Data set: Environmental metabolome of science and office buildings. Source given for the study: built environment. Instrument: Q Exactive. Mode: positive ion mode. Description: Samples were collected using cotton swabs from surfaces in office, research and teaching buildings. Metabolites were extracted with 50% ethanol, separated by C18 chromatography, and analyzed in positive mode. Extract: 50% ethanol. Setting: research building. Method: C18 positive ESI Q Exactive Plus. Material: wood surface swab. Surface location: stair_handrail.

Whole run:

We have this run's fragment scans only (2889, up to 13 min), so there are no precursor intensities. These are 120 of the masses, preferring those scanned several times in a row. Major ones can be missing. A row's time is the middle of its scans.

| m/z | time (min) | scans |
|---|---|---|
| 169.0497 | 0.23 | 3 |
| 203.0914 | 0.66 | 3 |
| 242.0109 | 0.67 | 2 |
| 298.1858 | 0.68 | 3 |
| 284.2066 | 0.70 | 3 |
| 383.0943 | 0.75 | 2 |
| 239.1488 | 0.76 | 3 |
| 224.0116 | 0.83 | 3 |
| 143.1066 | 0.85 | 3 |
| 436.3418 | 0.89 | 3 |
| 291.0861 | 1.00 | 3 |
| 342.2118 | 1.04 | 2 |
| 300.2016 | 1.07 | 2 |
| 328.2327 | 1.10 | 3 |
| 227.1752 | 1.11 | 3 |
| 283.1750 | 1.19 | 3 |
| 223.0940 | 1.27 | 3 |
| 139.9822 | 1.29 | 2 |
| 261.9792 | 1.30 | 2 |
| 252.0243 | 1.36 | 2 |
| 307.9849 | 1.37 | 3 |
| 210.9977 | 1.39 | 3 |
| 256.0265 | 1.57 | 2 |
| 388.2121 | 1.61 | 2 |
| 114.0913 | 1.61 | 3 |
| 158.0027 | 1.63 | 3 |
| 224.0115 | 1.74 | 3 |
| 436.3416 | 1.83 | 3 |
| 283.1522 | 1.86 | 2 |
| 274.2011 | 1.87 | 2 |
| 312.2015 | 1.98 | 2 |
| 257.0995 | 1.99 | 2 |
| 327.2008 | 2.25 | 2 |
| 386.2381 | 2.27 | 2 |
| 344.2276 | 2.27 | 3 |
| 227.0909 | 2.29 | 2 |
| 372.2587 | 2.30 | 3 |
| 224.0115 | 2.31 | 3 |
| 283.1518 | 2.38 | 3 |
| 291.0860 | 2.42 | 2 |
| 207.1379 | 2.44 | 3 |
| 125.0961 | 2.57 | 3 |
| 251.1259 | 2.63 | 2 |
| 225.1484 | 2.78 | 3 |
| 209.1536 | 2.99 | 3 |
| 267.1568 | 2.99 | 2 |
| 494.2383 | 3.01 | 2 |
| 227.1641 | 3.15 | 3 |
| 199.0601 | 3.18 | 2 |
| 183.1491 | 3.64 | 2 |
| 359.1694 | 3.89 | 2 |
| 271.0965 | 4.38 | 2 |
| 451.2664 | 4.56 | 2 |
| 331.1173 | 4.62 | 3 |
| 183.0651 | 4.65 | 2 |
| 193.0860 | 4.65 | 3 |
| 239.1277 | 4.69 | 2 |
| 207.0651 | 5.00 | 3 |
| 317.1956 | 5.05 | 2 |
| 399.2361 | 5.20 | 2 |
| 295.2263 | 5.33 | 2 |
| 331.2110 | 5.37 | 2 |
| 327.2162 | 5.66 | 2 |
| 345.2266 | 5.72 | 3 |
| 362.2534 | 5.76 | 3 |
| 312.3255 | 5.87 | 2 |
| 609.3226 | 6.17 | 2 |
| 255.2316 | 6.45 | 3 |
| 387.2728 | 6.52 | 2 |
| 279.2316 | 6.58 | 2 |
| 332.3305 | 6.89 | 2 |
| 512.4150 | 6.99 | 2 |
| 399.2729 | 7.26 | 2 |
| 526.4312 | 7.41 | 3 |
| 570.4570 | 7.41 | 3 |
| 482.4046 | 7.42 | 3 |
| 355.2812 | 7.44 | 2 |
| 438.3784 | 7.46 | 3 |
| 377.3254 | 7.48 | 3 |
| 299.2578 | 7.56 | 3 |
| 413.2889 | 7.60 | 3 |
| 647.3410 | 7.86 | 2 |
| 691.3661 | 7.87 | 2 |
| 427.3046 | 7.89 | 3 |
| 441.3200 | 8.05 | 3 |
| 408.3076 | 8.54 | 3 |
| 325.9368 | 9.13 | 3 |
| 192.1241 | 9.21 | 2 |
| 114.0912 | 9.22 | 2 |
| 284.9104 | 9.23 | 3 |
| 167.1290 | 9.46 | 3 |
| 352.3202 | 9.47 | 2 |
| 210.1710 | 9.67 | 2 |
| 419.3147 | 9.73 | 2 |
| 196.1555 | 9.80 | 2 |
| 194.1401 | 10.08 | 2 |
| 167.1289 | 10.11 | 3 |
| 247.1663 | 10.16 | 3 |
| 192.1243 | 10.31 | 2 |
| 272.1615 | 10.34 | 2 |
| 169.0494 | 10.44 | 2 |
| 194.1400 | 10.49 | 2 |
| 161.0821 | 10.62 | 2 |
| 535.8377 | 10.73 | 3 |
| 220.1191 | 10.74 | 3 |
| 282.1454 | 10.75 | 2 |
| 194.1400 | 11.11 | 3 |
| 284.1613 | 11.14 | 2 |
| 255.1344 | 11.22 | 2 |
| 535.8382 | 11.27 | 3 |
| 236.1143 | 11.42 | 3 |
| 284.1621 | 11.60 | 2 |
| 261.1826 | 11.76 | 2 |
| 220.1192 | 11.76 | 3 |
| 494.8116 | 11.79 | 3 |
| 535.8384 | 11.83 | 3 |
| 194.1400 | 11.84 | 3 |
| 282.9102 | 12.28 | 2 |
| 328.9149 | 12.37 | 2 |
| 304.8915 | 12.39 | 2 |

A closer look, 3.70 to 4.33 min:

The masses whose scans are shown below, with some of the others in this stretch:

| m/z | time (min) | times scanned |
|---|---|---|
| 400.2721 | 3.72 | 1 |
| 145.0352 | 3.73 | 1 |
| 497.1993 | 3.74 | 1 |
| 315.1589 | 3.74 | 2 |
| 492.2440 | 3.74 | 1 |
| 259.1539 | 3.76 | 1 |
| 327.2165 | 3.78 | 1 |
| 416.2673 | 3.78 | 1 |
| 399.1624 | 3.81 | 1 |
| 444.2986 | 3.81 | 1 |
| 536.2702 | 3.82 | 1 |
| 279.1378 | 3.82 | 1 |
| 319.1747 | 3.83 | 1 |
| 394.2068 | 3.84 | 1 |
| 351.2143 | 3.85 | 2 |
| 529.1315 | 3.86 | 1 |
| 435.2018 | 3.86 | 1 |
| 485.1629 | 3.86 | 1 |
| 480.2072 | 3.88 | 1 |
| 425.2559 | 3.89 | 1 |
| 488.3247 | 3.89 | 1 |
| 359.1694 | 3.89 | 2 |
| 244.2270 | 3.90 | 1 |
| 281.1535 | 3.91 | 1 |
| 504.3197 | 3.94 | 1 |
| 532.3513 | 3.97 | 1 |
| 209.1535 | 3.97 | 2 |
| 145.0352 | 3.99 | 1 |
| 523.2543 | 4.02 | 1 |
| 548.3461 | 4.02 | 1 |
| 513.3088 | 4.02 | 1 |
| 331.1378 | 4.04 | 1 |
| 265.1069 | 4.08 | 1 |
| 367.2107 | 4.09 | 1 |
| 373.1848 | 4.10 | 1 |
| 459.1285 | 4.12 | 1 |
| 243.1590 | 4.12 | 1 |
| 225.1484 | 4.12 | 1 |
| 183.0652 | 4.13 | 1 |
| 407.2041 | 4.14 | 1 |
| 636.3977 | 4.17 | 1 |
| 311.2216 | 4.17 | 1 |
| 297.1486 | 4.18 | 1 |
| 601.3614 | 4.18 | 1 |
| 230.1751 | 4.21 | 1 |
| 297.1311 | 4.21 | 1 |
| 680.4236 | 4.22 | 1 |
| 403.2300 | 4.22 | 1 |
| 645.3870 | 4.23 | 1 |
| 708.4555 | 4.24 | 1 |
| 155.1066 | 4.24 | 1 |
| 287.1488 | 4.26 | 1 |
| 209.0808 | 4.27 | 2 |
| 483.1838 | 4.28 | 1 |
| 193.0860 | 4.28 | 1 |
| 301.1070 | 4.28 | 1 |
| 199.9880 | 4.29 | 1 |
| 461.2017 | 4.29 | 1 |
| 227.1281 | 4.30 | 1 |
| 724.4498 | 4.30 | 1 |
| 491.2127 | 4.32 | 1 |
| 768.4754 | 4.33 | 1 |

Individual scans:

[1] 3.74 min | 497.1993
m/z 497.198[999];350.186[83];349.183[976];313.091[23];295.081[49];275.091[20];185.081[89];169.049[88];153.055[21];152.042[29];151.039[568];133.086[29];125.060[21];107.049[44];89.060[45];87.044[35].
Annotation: Likely formula C22H34O11 ([M+Na]+, ion C22H34NaO11+). Class: Benzene and substituted derivatives. Another ion of the same compound would help confirm this.
Annotated peaks: 497.198 C22H34NaO11+ (precursor); 349.183 C14H30NaO8+; 295.081 C14H15O7+; 185.081 C9H13O4+; 169.049 C8H9O4+; 151.039 C8H7O3+; 107.049 C7H7O+; 89.060 C4H9O2+

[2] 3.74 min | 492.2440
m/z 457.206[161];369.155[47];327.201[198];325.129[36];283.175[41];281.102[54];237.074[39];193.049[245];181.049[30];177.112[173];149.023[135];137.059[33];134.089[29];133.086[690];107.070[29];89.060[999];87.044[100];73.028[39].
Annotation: Elutes with scan 1, and together they fit one molecule, C22H34O11, as [M+Na]+ there and [M+NH4]+ here. That would make the ion C22H38NO11+.
Candidates for C22H34O11 [M+NH4]+, with the chance of each: O=C(O)c1ccccc1C(=O)OCCOCCOCCOCCOCCOCCOCCO (in silico) 13%; not listed 87%
Annotated peaks: 457.206 C22H33O10+ (loss of H2O + NH3); 327.201 C14H31O8+; 283.175 C12H27O7+; 193.049 C10H9O4+; 177.112 C8H17O4+; 149.023 C8H5O3+; 133.086 C6H13O3+; 89.060 C4H9O2+; 87.044 C4H7O2+

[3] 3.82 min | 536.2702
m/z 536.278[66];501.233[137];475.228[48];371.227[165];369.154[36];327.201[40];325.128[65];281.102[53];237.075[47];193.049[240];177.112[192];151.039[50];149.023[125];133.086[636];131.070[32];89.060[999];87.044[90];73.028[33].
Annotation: Likely formula C24H38O12 ([M+NH4]+, ion C24H42NO12+). Class: Benzene and substituted derivatives.
Candidates for C24H38O12 [M+NH4]+, with the chance of each: O=C(O)c1ccccc1C(=O)OCCOCCOCCOCCOCCOCCOCCOCCO (in silico) 16%; O=C(OCCOCCOCCOCCO)c1ccccc1C(=O)OCCOCCOCCOCCO 3%; not listed 81%
Annotated peaks: 501.233 C24H37O11+ (loss of H2O + NH3); 371.227 C16H35O9+; 281.102 C14H17O6+; 237.075 C12H13O5+; 193.049 C10H9O4+; 177.112 C8H17O4+; 151.039 C8H7O3+; 149.023 C8H5O3+; 133.086 C6H13O3+; 89.060 C4H9O2+; 87.044 C4H7O2+

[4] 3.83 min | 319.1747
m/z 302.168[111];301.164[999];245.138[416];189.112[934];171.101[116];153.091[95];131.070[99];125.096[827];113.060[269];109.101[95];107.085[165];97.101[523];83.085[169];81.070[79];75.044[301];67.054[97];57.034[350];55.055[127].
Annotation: Tentative composition C15H27O7+.
Annotated peaks: 301.164 C15H25O6+ (loss of H2O); 245.138 C12H21O5+ (loss of C3H6O2); 189.112 C9H17O4+; 171.101 C9H15O3+; 153.091 C9H13O2+; 131.070 C6H11O3+; 125.096 C8H13O+; 113.060 C6H9O2+; 109.101 C8H13+; 107.085 C8H11+; 97.101 C7H13+; 83.085 C6H11+; 81.070 C6H9+; 75.044 C3H7O2+; 67.054 C5H7+; 57.034 C3H5O+; 55.055 C4H7+

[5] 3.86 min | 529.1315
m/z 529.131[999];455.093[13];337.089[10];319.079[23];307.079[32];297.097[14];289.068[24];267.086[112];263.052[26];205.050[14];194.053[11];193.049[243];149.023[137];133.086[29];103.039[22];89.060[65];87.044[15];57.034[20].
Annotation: Likely formula C24H26O12 ([M+Na]+, ion C24H26NaO12+).
Annotated peaks: 529.131 C24H26NaO12+ (precursor); 337.089 C14H18NaO8+; 319.079 C14H16NaO7+; 307.079 C13H16NaO7+; 297.097 C14H17O7+; 289.068 C13H14NaO6+; 267.086 C13H15O6+; 263.052 C11H12NaO6+; 205.050 C11H9O4+; 193.049 C10H9O4+; 149.023 C8H5O3+; 133.086 C6H13O3+; 103.039 C4H7O3+; 89.060 C4H9O2+; 87.044 C4H7O2+; 57.034 C3H5O+

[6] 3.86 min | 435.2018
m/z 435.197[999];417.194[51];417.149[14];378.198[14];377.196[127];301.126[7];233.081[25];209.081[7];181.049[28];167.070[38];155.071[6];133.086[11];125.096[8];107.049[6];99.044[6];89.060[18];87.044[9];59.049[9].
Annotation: Low-mass fragments fit 133.086 C6H13O3+, 125.096 C8H13O+, 99.044 C5H7O2+, 89.060 C4H9O2+, 87.044 C4H7O2+, 59.049 C3H7O+.

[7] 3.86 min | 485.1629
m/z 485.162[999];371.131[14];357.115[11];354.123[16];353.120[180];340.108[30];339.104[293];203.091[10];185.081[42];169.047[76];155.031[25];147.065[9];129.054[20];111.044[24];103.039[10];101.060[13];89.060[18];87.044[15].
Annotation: Likely formula C20H30O12 ([M+Na]+, ion C20H30NaO12+).
Annotated peaks: 485.162 C20H30NaO12+ (precursor); 371.131 C15H24NaO9+; 353.120 C15H22NaO8+; 339.104 C14H20NaO8+; 185.081 C9H13O4+; 169.047 C6H10NaO4+; 155.031 C5H8NaO4+; 129.054 C6H9O3+; 111.044 C6H7O2+; 101.060 C5H9O2+; 89.060 C4H9O2+; 87.044 C4H7O2+

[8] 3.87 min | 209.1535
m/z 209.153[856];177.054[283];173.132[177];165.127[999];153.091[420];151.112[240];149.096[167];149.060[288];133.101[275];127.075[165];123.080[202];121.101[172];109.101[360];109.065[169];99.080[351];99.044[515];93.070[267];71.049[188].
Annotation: Composition C13H21O2+; not identified further.
Annotated peaks: 209.153 C13H21O2+ (precursor); 173.132 C13H17+ (loss of 2 H2O); 165.127 C11H17O+ (loss of C2H4O); 153.091 C9H13O2+ (loss of C4H8); 151.112 C10H15O+ (loss of C3H6O); 149.096 C10H13O+ (loss of C3H8O); 133.101 C10H13+ (loss of C3H8O2); 127.075 C7H11O2+ (loss of C6H10); 123.080 C8H11O+ (loss of C5H10O); 121.101 C9H13+ (loss of C4H8O2); 109.101 C8H13+; 109.065 C7H9O+; 99.080 C6H11O+; 99.044 C5H7O2+; 93.070 C7H9+; 71.049 C4H7O+

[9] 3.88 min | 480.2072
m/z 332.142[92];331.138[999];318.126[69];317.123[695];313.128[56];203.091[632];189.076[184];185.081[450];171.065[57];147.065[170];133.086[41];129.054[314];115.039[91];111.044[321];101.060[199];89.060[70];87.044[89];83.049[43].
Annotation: Comes out with scan 7, and together they fit one molecule, C20H30O12, as [M+Na]+ there and [M+NH4]+ here. That would make the ion C20H34NO12+.
Annotated peaks: 331.138 C15H23O8+; 317.123 C14H21O8+; 313.128 C15H21O7+; 203.091 C9H15O5+; 189.076 C8H13O5+; 185.081 C9H13O4+; 171.065 C8H11O4+; 147.065 C6H11O4+; 133.086 C6H13O3+; 129.054 C6H9O3+; 115.039 C5H7O3+; 111.044 C6H7O2+; 101.060 C5H9O2+; 89.060 C4H9O2+; 87.044 C4H7O2+; 83.049 C5H7O+

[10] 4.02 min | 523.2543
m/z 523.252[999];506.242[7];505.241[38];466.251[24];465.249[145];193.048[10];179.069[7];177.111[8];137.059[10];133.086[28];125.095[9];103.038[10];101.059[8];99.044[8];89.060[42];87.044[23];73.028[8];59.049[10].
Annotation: Tentative composition C27H39O10+.
Candidates for C27H38O10 [M+H]+, with the chance of each: COCOc1cc(OC)cc2c1C(=O)OC(C)C(C)C=CC(O)C1OC(C)(C)OC1C(OCOC)C=C2 16%; not listed 84%
Annotated peaks: 523.252 C27H39O10+ (precursor); 465.249 C25H37O8+ (loss of C2H2O2); 177.111 C8H17O4+; 137.059 C8H9O2+; 133.086 C6H13O3+; 125.095 C8H13O+; 103.038 C4H7O3+; 101.059 C5H9O2+; 99.044 C5H7O2+; 89.060 C4H9O2+; 87.044 C4H7O2+; 73.028 C3H5O2+; 59.049 C3H7O+

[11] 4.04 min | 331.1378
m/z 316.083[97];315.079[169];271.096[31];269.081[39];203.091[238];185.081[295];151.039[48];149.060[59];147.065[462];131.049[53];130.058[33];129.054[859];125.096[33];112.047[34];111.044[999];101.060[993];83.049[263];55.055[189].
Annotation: Tentative composition C15H23O8+.
Annotated peaks: 203.091 C9H15O5+; 185.081 C9H13O4+; 151.039 C8H7O3+; 149.060 C9H9O2+; 147.065 C6H11O4+; 131.049 C9H7O+; 129.054 C6H9O3+; 111.044 C6H7O2+; 101.060 C5H9O2+; 83.049 C5H7O+; 55.055 C4H7+

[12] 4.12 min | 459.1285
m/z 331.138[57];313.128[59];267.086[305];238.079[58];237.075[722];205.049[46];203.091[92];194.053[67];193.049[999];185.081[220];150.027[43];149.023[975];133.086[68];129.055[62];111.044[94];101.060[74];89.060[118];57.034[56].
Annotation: Low-mass fragments fit 133.086 C6H13O3+, 129.055 C6H9O3+, 111.044 C6H7O2+, 101.060 C5H9O2+, 89.060 C4H9O2+, 57.034 C3H5O+.

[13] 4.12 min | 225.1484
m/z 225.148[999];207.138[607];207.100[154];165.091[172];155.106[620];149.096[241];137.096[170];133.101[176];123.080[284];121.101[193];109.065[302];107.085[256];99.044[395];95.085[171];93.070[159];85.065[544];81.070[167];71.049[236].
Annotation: Composition C13H21O3+; not identified further.
Annotated peaks: 225.148 C13H21O3+ (precursor); 207.138 C13H19O2+ (loss of H2O); 165.091 C10H13O2+ (loss of C3H8O); 155.106 C9H15O2+ (loss of C4H6O); 149.096 C10H13O+ (loss of C3H8O2); 137.096 C9H13O+ (loss of C4H8O2); 133.101 C10H13+ (loss of C3H8O3); 123.080 C8H11O+; 121.101 C9H13+; 109.065 C7H9O+; 107.085 C8H11+; 99.044 C5H7O2+; 95.085 C7H11+; 93.070 C7H9+; 85.065 C5H9O+; 81.070 C6H9+; 71.049 C4H7O+

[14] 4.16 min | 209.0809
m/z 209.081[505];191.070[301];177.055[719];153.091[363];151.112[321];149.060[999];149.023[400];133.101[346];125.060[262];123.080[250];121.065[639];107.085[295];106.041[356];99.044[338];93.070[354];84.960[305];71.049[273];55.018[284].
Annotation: Composition C11H13O4+; not identified further.
Annotated peaks: 209.081 C11H13O4+ (precursor); 191.070 C11H11O3+ (loss of H2O); 177.055 C10H9O3+ (loss of CH4O); 153.091 C9H13O2+ (loss of C2O2); 149.060 C9H9O2+ (loss of C2H4O2); 149.023 C8H5O3+ (loss of C3H8O); 125.060 C7H9O2+ (loss of C4H4O2); 123.080 C8H11O+ (loss of C3H2O3); 121.065 C8H9O+ (loss of C3H4O3); 107.085 C8H11+; 106.041 C7H6O+•; 99.044 C5H7O2+; 93.070 C7H9+; 71.049 C4H7O+; 55.018 C3H3O+

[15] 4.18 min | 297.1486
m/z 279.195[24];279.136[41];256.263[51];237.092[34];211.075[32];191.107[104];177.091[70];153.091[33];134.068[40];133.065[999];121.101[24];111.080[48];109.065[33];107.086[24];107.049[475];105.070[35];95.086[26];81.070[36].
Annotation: Composition C19H21O3+; not identified further.
Annotated peaks: 191.107 C12H15O2+; 177.091 C11H13O2+; 133.065 C9H9O+; 111.080 C7H11O+; 107.049 C7H7O+

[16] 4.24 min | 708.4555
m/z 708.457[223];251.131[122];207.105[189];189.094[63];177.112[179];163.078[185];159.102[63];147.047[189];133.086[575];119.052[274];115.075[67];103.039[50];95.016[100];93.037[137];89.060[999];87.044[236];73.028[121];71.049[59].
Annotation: Low-mass fragments fit 159.102 C8H15O3+, 133.086 C6H13O3+, 115.075 C6H11O2+, 103.039 C4H7O3+, 89.060 C4H9O2+, 87.044 C4H7O2+, 73.028 C3H5O2+, 71.049 C4H7O+. Often a marker: 133.086 (polyethylene glycol unit), 89.060 (polyethylene glycol unit); isomers are possible.

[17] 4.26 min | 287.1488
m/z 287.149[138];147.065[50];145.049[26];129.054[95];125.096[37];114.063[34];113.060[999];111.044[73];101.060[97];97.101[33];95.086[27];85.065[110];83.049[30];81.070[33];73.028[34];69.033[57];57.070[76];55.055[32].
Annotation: [M+H]+ of C14H22O6; best candidate, uncertain: C=C(C)C(=O)OCCOCCOCCOC(=O)C(=C)C.
Candidates for C14H22O6 [M+H]+, with the chance of each: C=C(C)C(=O)OCCOCCOCCOC(=O)C(=C)C 62%; not listed 38%
Annotated peaks: 287.149 C14H23O6+ (precursor); 147.065 C6H11O4+; 129.054 C6H9O3+; 113.060 C6H9O2+; 111.044 C6H7O2+; 101.060 C5H9O2+; 85.065 C5H9O+; 69.033 C4H5O+; 57.070 C4H9+

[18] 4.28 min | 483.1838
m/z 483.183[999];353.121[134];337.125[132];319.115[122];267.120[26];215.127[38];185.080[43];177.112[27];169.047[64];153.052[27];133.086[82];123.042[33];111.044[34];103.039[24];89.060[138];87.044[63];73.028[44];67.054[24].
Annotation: Tentative composition C21H32NaO11+. Another ion of the same compound would help confirm this.
Annotated peaks: 483.183 C21H32NaO11+ (precursor); 353.121 C15H22NaO8+; 337.125 C15H22NaO7+; 319.115 C15H20NaO6+; 267.120 C12H20NaO5+; 215.127 C11H19O4+; 185.080 C9H13O4+; 177.112 C8H17O4+; 169.047 C6H10NaO4+; 153.052 C6H10NaO3+; 133.086 C6H13O3+; 123.042 C5H8NaO2+; 111.044 C6H7O2+; 103.039 C4H7O3+; 89.060 C4H9O2+; 87.044 C4H7O2+; 73.028 C3H5O2+; 67.054 C5H7+

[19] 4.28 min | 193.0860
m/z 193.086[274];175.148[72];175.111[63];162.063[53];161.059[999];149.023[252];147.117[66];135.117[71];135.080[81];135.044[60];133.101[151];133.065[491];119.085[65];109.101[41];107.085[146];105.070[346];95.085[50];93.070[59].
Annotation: Composition C11H13O3+; not identified further.
Annotated peaks: 193.086 C11H13O3+ (precursor); 161.059 C10H9O2+ (loss of CH4O); 149.023 C8H5O3+ (loss of C3H8); 135.080 C9H11O+ (loss of C2H2O2); 135.044 C8H7O2+ (loss of C3H6O); 133.065 C9H9O+ (loss of C2H4O2); 119.085 C9H11+ (loss of C2H2O3); 109.101 C8H13+ (loss of C3O3); 107.085 C8H11+ (loss of C3H2O3); 105.070 C8H9+ (loss of C3H4O3); 95.085 C7H11+ (loss of C4H2O3); 93.070 C7H9+

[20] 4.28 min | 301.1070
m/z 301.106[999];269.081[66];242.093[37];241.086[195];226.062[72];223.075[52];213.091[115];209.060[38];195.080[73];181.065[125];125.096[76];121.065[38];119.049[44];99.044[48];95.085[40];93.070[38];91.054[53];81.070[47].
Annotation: Best formula C17H16O5 as [M+H]+; not identified further.
Annotated peaks: 301.106 C17H17O5+ (precursor); 269.081 C16H13O4+ (loss of CH4O); 242.093 C15H14O3+•; 241.086 C15H13O3+ (loss of C2H4O2); 226.062 C14H10O3+•; 223.075 C15H11O2+ (loss of C2H6O3); 213.091 C14H13O2+ (loss of C3H4O3); 209.060 C14H9O2+ (loss of C3H8O3); 195.080 C14H11O+; 181.065 C13H9O+; 121.065 C8H9O+; 119.049 C8H7O+; 99.044 C5H7O2+; 95.085 C7H11+; 93.070 C7H9+; 91.054 C7H7+; 81.070 C6H9+

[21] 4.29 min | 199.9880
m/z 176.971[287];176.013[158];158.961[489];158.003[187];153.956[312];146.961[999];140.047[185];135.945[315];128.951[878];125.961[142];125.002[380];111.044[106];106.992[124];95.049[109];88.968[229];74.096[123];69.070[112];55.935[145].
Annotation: Probably not a sample metabolite as such: iron adduct ion, FeC5H8N2O3+.

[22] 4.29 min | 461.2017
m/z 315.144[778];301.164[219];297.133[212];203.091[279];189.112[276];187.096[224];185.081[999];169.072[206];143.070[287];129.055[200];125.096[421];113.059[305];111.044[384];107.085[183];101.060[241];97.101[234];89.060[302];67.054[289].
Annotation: Tentative composition C21H33O11+.
Annotated peaks: 315.144 C15H23O7+; 301.164 C15H25O6+; 297.133 C15H21O6+; 203.091 C9H15O5+; 189.112 C9H17O4+; 187.096 C9H15O4+; 185.081 C9H13O4+; 143.070 C7H11O3+; 129.055 C6H9O3+; 125.096 C8H13O+; 113.059 C6H9O2+; 111.044 C6H7O2+; 107.085 C8H11+; 101.060 C5H9O2+; 97.101 C7H13+; 89.060 C4H9O2+; 67.054 C5H7+

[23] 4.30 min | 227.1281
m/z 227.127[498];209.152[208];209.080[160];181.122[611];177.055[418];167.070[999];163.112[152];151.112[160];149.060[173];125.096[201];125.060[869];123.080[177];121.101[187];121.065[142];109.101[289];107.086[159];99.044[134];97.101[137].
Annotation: Composition C12H19O4+; not identified further.
Annotated peaks: 227.127 C12H19O4+ (precursor); 181.122 C11H17O2+ (loss of CH2O2); 167.070 C9H11O3+ (loss of C3H8O); 163.112 C11H15O+ (loss of CH2O2 + H2O); 151.112 C10H15O+ (loss of C2H4O3); 149.060 C9H9O2+; 125.096 C8H13O+; 125.060 C7H9O2+; 123.080 C8H11O+; 121.101 C9H13+; 121.065 C8H9O+; 109.101 C8H13+; 107.086 C8H11+; 99.044 C5H7O2+; 97.101 C7H13+

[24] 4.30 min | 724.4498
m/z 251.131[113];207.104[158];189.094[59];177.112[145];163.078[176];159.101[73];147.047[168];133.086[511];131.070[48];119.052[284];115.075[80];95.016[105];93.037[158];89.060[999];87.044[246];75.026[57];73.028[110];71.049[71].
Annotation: Low-mass fragments fit 159.101 C8H15O3+, 133.086 C6H13O3+, 115.075 C6H11O2+, 89.060 C4H9O2+, 87.044 C4H7O2+, 73.028 C3H5O2+, 71.049 C4H7O+. Often a marker: 133.086 (polyethylene glycol unit), 89.060 (polyethylene glycol unit); isomers are possible.

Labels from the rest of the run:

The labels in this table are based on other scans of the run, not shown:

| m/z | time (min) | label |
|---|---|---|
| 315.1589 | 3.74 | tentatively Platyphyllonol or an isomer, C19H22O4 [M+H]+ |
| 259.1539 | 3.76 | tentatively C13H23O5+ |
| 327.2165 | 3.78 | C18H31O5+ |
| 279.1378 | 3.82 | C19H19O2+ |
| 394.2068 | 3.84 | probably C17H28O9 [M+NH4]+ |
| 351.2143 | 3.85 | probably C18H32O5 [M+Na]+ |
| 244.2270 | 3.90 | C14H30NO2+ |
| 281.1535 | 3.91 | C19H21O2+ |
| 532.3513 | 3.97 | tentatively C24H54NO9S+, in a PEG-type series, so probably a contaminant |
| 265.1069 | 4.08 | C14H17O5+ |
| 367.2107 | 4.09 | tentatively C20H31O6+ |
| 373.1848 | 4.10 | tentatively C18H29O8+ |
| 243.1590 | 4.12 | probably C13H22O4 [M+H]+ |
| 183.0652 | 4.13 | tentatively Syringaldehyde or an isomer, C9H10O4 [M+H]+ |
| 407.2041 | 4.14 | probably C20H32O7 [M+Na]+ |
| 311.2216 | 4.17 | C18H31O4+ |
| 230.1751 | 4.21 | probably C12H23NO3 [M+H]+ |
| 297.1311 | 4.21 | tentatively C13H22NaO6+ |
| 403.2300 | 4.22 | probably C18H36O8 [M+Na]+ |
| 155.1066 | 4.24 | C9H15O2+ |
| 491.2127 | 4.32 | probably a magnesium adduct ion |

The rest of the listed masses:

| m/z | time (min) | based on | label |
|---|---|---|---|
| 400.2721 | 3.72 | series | likely a PEG-type polymer or detergent, in a series 44.026 Da apart in neutral mass |
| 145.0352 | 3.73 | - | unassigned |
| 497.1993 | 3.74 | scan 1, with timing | probably [M+Na]+ of the molecule that gives 492.2440 (C22H34O11) |
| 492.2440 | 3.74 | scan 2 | probably C22H34O11 [M+NH4]+ |
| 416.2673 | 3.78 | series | likely a PEG-type polymer or detergent, in a series 44.026 Da apart in neutral mass |
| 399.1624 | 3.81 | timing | probably [M+Na]+ of the molecule that gives 394.2068 (C17H28O9) |
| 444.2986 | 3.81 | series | likely a PEG-type polymer or detergent, in a series 44.026 Da apart in neutral mass |
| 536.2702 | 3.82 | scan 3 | probably C24H38O12 [M+NH4]+ |
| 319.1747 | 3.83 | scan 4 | tentatively C15H27O7+ |
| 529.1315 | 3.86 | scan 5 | probably C24H26O12 [M+Na]+ |
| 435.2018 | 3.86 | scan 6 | unassigned |
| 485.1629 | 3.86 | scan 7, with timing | probably [M+Na]+ of the molecule that gives 480.2072 (C20H30O12) |
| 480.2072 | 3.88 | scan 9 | probably C20H30O12 [M+NH4]+ |
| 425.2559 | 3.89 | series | likely a PEG-type polymer or detergent, in a series 44.026 Da apart in neutral mass |
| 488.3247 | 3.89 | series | likely a PEG-type polymer or detergent, in a series 44.026 Da apart in neutral mass |
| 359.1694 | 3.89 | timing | probably [M+H-H2O]+ of the molecule that gives 394.2068 (C17H28O9) |
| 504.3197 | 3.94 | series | likely a PEG-type polymer or detergent, in a series 44.026 Da apart in neutral mass |
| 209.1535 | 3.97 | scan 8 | C13H21O2+ |
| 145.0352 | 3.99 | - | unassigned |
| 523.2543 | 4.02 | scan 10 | tentatively C27H39O10+ |
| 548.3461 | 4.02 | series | likely a PEG-type polymer or detergent, in a series 44.026 Da apart in neutral mass |
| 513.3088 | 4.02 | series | likely a PEG-type polymer or detergent, in a series 44.026 Da apart in neutral mass |
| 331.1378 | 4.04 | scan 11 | tentatively C15H23O8+ |
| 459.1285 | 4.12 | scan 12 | unassigned |
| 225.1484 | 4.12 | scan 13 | C13H21O3+ |
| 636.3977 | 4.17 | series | likely a PEG-type polymer or detergent, in a series 44.026 Da apart in neutral mass |
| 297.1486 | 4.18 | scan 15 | C19H21O3+ |
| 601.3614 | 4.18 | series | likely a PEG-type polymer or detergent, in a series 44.026 Da apart in neutral mass |
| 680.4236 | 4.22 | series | likely a PEG-type polymer or detergent, in a series 44.026 Da apart in neutral mass |
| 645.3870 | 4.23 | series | likely a PEG-type polymer or detergent, in a series 44.026 Da apart in neutral mass |
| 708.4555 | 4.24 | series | likely a PEG-type polymer or detergent, in a series 44.026 Da apart in neutral mass |
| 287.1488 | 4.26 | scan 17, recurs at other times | tentatively C=C(C)C(=O)OCCOCCOCCOC(=O)C(=C)C, C14H22O6 [M+H]+, usually a lab contaminant (perhaps background, or a peak's tail) |
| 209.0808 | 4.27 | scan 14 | C11H13O4+ |
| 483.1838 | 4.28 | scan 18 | tentatively C21H32NaO11+ |
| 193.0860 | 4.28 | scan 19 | C11H13O3+ |
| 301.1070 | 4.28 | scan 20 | probably C17H16O5 [M+H]+ |
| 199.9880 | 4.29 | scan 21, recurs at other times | probably an iron adduct ion (perhaps background, or a peak's tail) |
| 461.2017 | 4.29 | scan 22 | tentatively C21H33O11+ |
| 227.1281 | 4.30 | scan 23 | C12H19O4+ |
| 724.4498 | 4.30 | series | likely a PEG-type polymer or detergent, in a series 44.026 Da apart in neutral mass |
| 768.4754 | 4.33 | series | likely a PEG-type polymer or detergent, in a series 44.026 Da apart in neutral mass |

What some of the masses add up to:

- At 3.74 min, 2 masses probably come from one molecule, C22H34O11: 492.2440 [M+NH4]+ and 497.1993 [M+Na]+.
- At 3.84 min, 3 masses probably come from one molecule, C17H28O9: 394.2068 [M+NH4]+, 399.1624 [M+Na]+ and 359.1694 [M+H-H2O]+.
- At 3.88 min, 2 masses probably come from one molecule, C20H30O12: 480.2072 [M+NH4]+ and 485.1629 [M+Na]+.